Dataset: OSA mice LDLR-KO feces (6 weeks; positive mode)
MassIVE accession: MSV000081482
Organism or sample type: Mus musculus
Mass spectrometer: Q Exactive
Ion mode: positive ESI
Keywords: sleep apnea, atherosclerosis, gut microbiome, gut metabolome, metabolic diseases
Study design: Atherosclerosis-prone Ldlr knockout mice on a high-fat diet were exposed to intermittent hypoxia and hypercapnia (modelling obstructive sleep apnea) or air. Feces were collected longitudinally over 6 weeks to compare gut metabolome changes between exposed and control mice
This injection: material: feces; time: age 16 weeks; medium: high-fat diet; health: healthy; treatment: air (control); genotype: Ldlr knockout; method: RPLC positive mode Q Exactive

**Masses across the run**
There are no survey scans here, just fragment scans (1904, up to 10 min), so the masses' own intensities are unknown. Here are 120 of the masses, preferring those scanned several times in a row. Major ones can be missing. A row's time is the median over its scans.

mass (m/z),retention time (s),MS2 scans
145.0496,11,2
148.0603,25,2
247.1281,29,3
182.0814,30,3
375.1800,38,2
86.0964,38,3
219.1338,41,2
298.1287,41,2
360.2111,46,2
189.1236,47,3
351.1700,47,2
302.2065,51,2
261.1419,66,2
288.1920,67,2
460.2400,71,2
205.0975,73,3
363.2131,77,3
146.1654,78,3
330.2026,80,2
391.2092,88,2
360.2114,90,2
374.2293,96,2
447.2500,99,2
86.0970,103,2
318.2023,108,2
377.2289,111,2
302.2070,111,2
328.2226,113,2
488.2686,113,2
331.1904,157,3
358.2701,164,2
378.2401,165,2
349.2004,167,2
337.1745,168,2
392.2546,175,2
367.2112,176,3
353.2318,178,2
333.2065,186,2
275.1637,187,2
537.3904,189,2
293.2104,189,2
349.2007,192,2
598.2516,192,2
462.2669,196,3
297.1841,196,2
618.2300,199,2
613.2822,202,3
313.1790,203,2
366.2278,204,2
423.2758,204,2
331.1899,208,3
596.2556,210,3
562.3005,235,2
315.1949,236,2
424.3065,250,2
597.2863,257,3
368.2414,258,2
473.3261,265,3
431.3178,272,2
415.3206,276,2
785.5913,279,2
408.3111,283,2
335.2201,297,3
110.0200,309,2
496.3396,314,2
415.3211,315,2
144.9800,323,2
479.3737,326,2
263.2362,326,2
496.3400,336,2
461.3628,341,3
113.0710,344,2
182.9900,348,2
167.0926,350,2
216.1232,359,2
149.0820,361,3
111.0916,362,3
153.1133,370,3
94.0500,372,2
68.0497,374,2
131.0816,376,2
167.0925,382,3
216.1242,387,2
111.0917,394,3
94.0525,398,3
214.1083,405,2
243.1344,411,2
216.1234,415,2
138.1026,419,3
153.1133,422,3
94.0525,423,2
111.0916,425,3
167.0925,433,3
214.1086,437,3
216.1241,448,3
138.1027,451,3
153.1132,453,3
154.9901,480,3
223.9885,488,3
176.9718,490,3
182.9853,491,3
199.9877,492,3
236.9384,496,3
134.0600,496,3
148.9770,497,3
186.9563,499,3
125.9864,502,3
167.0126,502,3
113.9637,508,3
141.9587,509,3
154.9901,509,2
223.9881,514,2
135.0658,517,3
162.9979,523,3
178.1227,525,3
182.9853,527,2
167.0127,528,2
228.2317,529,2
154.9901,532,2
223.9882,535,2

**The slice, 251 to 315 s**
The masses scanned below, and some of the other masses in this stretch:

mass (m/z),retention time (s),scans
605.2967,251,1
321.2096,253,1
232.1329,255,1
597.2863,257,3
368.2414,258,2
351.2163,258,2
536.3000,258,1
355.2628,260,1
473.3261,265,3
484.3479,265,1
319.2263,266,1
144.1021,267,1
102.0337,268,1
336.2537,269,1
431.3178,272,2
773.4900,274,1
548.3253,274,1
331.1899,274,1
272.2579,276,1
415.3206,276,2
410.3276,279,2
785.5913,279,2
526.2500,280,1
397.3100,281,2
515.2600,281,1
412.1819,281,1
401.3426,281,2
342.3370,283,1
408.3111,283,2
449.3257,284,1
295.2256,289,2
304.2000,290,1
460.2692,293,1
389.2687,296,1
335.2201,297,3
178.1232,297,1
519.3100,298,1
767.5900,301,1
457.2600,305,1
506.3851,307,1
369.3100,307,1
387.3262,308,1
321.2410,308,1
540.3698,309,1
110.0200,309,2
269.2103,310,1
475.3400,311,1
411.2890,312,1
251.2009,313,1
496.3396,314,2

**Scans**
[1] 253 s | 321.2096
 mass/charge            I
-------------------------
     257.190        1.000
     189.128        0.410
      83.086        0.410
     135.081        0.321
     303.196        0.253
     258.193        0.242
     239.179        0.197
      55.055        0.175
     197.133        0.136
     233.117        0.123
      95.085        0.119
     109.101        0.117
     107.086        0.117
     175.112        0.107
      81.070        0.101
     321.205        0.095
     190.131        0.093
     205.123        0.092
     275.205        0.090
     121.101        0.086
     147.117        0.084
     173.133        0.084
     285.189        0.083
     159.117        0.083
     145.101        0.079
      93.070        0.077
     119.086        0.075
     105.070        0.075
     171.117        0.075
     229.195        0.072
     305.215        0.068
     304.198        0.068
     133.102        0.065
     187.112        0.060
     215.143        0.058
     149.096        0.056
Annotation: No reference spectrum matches. No confident formula. By mass alone: 109.101 C8H13+, 107.086 C8H11+, 95.085 C7H11+, 83.086 C6H11+, 55.055 C4H7+.

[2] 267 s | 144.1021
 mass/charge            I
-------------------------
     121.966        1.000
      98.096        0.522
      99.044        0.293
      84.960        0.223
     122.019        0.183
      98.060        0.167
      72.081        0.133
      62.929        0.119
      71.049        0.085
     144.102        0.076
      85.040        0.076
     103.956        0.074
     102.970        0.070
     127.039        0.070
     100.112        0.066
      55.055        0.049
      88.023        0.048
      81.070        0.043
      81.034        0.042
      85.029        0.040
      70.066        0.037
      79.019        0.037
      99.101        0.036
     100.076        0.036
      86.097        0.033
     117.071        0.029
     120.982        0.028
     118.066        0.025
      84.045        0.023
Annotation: Fragment formulas: 99.044 C5H7O2+, 98.096 C6H12N+, 98.060 C5H8NO+. Composition C7H14NO2+; not identified further. Some main peaks are unassigned, so the spectrum may be mixed.

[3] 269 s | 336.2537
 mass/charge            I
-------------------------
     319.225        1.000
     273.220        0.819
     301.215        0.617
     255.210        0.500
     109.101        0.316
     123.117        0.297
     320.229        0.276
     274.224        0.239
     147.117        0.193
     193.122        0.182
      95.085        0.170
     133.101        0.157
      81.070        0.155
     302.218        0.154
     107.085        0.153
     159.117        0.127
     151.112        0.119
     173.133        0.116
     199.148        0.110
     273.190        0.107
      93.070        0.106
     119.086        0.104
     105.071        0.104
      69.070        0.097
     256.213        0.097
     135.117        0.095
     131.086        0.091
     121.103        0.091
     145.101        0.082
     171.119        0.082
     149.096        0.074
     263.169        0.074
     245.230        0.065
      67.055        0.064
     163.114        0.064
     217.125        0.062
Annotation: Composition C20H34NO3+; not identified further. Estimated probability 1.00. Class: Prenol lipids.

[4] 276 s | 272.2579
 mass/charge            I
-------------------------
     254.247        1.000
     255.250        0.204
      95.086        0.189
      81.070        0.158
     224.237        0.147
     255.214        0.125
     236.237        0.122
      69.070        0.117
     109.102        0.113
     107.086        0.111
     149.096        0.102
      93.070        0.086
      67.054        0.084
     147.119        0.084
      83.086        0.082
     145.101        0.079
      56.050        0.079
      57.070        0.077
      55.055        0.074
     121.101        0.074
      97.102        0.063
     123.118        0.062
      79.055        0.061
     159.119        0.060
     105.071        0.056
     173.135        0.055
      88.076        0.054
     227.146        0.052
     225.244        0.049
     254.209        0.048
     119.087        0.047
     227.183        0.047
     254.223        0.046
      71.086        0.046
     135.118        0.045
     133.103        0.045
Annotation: Ion C16H34NO2+, likely [M+H]+ of C16H33NO2; structure open. Estimated probability 0.82.

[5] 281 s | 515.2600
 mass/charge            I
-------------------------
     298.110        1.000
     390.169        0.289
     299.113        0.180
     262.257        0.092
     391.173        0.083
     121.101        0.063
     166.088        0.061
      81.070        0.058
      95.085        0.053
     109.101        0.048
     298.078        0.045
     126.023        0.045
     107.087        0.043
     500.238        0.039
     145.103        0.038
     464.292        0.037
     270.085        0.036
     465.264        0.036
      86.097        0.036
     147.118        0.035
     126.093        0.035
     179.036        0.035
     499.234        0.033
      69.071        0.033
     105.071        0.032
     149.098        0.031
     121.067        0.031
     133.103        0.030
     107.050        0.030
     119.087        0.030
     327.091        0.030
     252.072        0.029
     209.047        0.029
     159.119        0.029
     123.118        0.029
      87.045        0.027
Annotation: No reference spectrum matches. No confident formula. By mass alone: 121.101 C9H13+, 95.085 C7H11+, 81.070 C6H9+.

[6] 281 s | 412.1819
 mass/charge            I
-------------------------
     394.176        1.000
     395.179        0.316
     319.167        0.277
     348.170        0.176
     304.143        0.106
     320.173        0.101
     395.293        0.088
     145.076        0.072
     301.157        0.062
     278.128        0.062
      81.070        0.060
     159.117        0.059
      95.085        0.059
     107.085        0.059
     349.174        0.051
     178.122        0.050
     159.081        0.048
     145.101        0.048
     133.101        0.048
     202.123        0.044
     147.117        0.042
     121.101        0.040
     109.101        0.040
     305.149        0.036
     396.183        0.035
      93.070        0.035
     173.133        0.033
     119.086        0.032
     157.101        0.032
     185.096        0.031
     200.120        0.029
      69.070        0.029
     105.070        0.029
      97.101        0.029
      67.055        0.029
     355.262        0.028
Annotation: Fragments: 394.176 C22H24N3O4+, 348.170 C21H22N3O2+, 319.167 C17H23N2O4+, 304.143 C19H18N3O+, 301.157 C17H21N2O3+, 145.076 C9H9N2+. Ion C22H26N3O5+, likely [M+H]+ of C22H25N3O5; structure open. Estimated probability 0.73.

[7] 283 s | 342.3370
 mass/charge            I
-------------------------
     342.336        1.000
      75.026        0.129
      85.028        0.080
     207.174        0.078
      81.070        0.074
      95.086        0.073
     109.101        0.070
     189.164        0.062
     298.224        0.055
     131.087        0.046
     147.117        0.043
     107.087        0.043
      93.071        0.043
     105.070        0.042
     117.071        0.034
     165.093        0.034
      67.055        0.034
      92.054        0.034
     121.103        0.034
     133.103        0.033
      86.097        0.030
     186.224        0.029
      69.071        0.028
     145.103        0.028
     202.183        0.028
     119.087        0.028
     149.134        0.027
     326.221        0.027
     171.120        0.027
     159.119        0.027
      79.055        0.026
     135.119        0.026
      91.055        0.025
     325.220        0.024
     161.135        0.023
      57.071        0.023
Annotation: Peaks explained: 95.086 C7H11+, 85.028 C4H5O2+, 81.070 C6H9+. Ion formula probably C21H44NO2+.

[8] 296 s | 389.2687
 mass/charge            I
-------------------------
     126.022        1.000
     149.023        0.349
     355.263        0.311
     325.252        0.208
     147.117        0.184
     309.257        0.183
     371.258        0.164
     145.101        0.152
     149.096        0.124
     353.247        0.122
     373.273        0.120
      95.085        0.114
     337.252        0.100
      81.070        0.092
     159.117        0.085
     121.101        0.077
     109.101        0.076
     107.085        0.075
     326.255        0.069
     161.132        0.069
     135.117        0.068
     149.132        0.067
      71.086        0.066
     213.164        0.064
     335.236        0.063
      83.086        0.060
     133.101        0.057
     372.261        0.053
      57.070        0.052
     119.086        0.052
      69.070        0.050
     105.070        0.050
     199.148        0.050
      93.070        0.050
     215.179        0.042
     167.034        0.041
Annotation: Composition C24H37O4+; not identified further. Estimated probability 1.00.
Structure candidates for C24H36O4 [M+H]+, most likely first:
  3,12-Diketocholanic acid, CC(CCC(=O)O)C1CCC2C3CCC4CC(=O)CCC4(C)C3CC(=O)C12C 0.24
  CC(CCC(=O)O)C1CCC2C3CCC4CCC(=O)C(=O)C4(C)C3CCC12C 0.04
  3beta-Hydroxy-19-oxochol-5-en-24-oic Acid, CC(CCC(=O)O)C1CCC2C3CC=C4CC(O)CCC4(C=O)C3CCC12C 0.04
  other 0.68

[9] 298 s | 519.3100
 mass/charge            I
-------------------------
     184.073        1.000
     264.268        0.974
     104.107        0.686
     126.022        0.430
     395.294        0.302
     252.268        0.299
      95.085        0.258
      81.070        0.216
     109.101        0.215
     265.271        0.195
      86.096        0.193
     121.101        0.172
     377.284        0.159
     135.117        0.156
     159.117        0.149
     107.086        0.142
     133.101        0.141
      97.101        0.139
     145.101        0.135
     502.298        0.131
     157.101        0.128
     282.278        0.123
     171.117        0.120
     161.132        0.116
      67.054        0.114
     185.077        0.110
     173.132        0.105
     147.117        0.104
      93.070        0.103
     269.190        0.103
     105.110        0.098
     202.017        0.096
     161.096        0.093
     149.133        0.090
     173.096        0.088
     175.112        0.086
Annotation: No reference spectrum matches. No confident formula. By mass alone: 109.101 C8H13+, 104.107 C5H14NO+, 95.085 C7H11+, 86.096 C5H12N+, 81.070 C6H9+.

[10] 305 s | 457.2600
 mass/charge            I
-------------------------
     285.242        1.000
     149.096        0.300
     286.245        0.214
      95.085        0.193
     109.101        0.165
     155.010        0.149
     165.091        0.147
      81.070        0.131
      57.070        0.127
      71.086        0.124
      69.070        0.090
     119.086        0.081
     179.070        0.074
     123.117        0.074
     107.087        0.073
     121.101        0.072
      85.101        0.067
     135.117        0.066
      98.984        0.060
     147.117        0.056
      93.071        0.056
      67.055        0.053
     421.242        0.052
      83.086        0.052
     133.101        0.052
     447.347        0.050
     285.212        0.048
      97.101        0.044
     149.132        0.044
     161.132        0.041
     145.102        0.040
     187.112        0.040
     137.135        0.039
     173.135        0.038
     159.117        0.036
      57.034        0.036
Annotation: Tentatively the lipid LPG 14:0 (C20H41O9P, [M+H]+). Estimated probability 0.58.

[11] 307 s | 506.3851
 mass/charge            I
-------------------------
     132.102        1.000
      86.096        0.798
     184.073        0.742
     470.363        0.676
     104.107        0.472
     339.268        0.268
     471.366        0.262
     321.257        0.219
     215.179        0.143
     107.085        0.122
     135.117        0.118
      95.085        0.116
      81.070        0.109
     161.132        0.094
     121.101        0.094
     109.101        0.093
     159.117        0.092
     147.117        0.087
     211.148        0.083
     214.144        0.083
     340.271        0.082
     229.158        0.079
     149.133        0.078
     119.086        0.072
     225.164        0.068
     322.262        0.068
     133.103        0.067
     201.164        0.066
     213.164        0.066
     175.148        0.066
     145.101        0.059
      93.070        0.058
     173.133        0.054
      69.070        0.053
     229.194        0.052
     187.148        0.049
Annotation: Neutral formula C30H51NO5 ([M+H]+); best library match Ile-HDCA, SMILES CCC(C)C(NC(=O)CCC(C)C1CCC2C3CC(O)C4CC(O)CCC4(C)C3CCC12C)C(=O)O. The isomer Ile-CDCA (CCC(C)C(NC(=O)CCC(C)C1CCC2C3C(O)CC4CC(O)CCC4(C)C3CCC12C)C(=O)O) fits about as well.

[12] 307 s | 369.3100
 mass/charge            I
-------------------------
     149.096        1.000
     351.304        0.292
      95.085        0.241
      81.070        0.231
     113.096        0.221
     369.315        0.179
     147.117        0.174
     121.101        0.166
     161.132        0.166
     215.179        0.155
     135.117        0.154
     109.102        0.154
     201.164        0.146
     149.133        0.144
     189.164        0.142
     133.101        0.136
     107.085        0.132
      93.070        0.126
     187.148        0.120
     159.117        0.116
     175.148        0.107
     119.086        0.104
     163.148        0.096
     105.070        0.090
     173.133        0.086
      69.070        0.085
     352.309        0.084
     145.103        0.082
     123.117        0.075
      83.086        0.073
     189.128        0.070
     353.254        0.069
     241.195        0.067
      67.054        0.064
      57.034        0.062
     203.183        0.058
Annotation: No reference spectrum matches. Ranked ion formulas (unconfirmed): C21H41N2O3+ 0.41. By mass alone: 161.132 C12H17+, 147.117 C11H15+, 121.101 C9H13+, 95.085 C7H11+, 81.070 C6H9+.

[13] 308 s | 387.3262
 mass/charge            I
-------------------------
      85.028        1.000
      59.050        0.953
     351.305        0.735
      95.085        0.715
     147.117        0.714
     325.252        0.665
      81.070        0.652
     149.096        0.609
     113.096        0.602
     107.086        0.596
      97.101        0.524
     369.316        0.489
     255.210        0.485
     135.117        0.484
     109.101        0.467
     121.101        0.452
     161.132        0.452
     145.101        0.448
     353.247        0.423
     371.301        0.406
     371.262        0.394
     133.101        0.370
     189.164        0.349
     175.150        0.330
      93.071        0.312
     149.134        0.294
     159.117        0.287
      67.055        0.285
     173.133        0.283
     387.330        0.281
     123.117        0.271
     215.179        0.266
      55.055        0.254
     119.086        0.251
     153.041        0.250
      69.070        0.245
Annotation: Ion formula probably C26H43O2+. This ion alone may not settle the call. Estimated probability 0.78.

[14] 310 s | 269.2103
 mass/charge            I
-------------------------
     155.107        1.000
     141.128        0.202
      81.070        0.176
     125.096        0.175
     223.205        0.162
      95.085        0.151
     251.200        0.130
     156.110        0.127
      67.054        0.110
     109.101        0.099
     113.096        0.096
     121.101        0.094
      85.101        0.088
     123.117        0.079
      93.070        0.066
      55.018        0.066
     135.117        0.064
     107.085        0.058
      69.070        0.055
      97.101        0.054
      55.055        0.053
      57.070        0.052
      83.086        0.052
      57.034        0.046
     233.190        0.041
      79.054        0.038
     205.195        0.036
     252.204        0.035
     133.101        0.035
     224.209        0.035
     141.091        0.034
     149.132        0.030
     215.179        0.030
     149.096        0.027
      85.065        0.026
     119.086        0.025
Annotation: Tentatively the lipid FA 16:2;O (C16H28O3, [M+H]+). Estimated probability 0.55.

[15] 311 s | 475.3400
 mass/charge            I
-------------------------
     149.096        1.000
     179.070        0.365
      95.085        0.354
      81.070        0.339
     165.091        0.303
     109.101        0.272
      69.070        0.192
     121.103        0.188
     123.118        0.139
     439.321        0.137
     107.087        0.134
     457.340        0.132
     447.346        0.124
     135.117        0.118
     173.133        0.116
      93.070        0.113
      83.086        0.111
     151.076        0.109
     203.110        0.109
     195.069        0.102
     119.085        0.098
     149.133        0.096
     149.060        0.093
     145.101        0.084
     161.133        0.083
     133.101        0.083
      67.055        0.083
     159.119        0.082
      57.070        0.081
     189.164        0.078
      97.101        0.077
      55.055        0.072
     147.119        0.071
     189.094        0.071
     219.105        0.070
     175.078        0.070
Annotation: Peaks explained: 179.070 C10H11O3+, 149.096 C10H13O+. Ion C29H47O5+, likely [M+H]+ of C29H46O5; structure open. Estimated probability 0.76.

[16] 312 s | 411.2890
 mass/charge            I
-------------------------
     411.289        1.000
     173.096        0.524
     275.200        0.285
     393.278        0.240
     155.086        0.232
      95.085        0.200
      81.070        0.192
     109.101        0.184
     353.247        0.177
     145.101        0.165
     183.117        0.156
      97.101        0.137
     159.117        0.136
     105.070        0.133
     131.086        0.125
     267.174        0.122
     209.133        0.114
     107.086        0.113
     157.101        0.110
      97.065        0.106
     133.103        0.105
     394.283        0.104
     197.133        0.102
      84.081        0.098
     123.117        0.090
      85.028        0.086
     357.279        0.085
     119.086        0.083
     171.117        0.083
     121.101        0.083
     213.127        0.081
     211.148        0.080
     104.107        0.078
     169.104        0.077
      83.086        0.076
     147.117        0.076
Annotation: Assigned product ions: 275.200 C18H27O2+, 173.096 C12H13O+. The ion is best explained as C27H39O3+.

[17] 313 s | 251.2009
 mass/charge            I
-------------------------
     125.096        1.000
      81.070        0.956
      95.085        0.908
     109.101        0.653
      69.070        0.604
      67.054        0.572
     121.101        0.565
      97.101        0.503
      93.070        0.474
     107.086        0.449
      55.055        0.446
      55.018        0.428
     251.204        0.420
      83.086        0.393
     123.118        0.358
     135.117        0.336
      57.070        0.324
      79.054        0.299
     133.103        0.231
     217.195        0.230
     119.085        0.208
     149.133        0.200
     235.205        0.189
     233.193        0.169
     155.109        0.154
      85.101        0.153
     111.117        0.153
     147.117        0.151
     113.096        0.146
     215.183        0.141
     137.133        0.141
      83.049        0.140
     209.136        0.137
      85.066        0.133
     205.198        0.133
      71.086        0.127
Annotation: Appears at about the same time as scan 14, and the two masses fit one molecule, C16H28O3, as [M+H]+ there and [M+H-H2O]+ here. The ion is then C16H27O2+.

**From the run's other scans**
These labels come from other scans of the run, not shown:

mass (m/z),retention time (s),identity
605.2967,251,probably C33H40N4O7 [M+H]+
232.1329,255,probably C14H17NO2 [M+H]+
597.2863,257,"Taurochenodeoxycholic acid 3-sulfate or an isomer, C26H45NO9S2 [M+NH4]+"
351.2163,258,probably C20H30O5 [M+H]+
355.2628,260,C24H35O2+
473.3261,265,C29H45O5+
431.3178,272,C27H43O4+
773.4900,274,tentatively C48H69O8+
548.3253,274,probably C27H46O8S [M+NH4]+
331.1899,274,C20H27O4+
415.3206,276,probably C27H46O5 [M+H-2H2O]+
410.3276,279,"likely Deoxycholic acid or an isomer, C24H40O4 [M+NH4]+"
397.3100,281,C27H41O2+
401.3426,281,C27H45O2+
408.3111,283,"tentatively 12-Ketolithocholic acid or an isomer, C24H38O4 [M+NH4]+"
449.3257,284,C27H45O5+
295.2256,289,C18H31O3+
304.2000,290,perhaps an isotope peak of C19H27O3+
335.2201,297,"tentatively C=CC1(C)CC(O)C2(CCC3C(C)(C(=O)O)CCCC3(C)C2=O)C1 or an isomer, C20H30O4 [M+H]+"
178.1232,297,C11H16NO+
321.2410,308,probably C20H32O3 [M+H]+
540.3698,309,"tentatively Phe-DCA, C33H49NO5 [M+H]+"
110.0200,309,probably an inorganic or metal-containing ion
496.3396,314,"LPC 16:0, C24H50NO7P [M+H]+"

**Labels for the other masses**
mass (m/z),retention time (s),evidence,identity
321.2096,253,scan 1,not assigned
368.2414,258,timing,probably [M+NH4]+ of the molecule that gives 351.2163 (C20H30O5)
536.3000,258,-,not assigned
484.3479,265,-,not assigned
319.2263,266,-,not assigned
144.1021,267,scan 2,probably C7H14NO2+ (the spectrum may be mixed)
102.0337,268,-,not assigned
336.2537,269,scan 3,C20H34NO3+
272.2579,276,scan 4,probably C16H33NO2 [M+H]+
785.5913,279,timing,probably [2M+H]+ of the molecule that gives 410.3276 (likely Deoxycholic acid or an isomer)
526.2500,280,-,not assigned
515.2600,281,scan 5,not assigned
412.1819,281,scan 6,probably C22H25N3O5 [M+H]+
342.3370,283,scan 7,tentatively C21H44NO2+
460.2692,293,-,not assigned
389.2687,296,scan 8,C24H37O4+
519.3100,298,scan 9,not assigned
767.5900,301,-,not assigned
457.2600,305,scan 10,"tentatively LPG 14:0, C20H41O9P [M+H]+"
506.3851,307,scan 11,"putatively Ile-HDCA or an isomer, C30H51NO5 [M+H]+"
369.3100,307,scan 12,not assigned
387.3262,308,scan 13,tentatively C26H43O2+
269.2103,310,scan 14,"tentatively FA 16:2;O, C16H28O3 [M+H]+"
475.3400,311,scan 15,probably C29H46O5 [M+H]+
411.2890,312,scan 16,C27H39O3+
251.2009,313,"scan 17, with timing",probably [M+H-H2O]+ of the molecule that gives 269.2103 (tentatively FA 16:2;O)

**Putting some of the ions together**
- At 258 s, 2 masses probably come from one molecule, C20H30O5: 351.2163 [M+H]+ and 368.2414 [M+NH4]+.
- At 279 s, 2 masses probably come from one molecule, likely Deoxycholic acid or an isomer (C24H40O4): 410.3276 [M+NH4]+ and 785.5913 [2M+H]+.
- At 310 s, 2 masses probably come from one molecule, tentatively FA 16:2;O (C16H28O3): 269.2103 [M+H]+ and 251.2009 [M+H-H2O]+.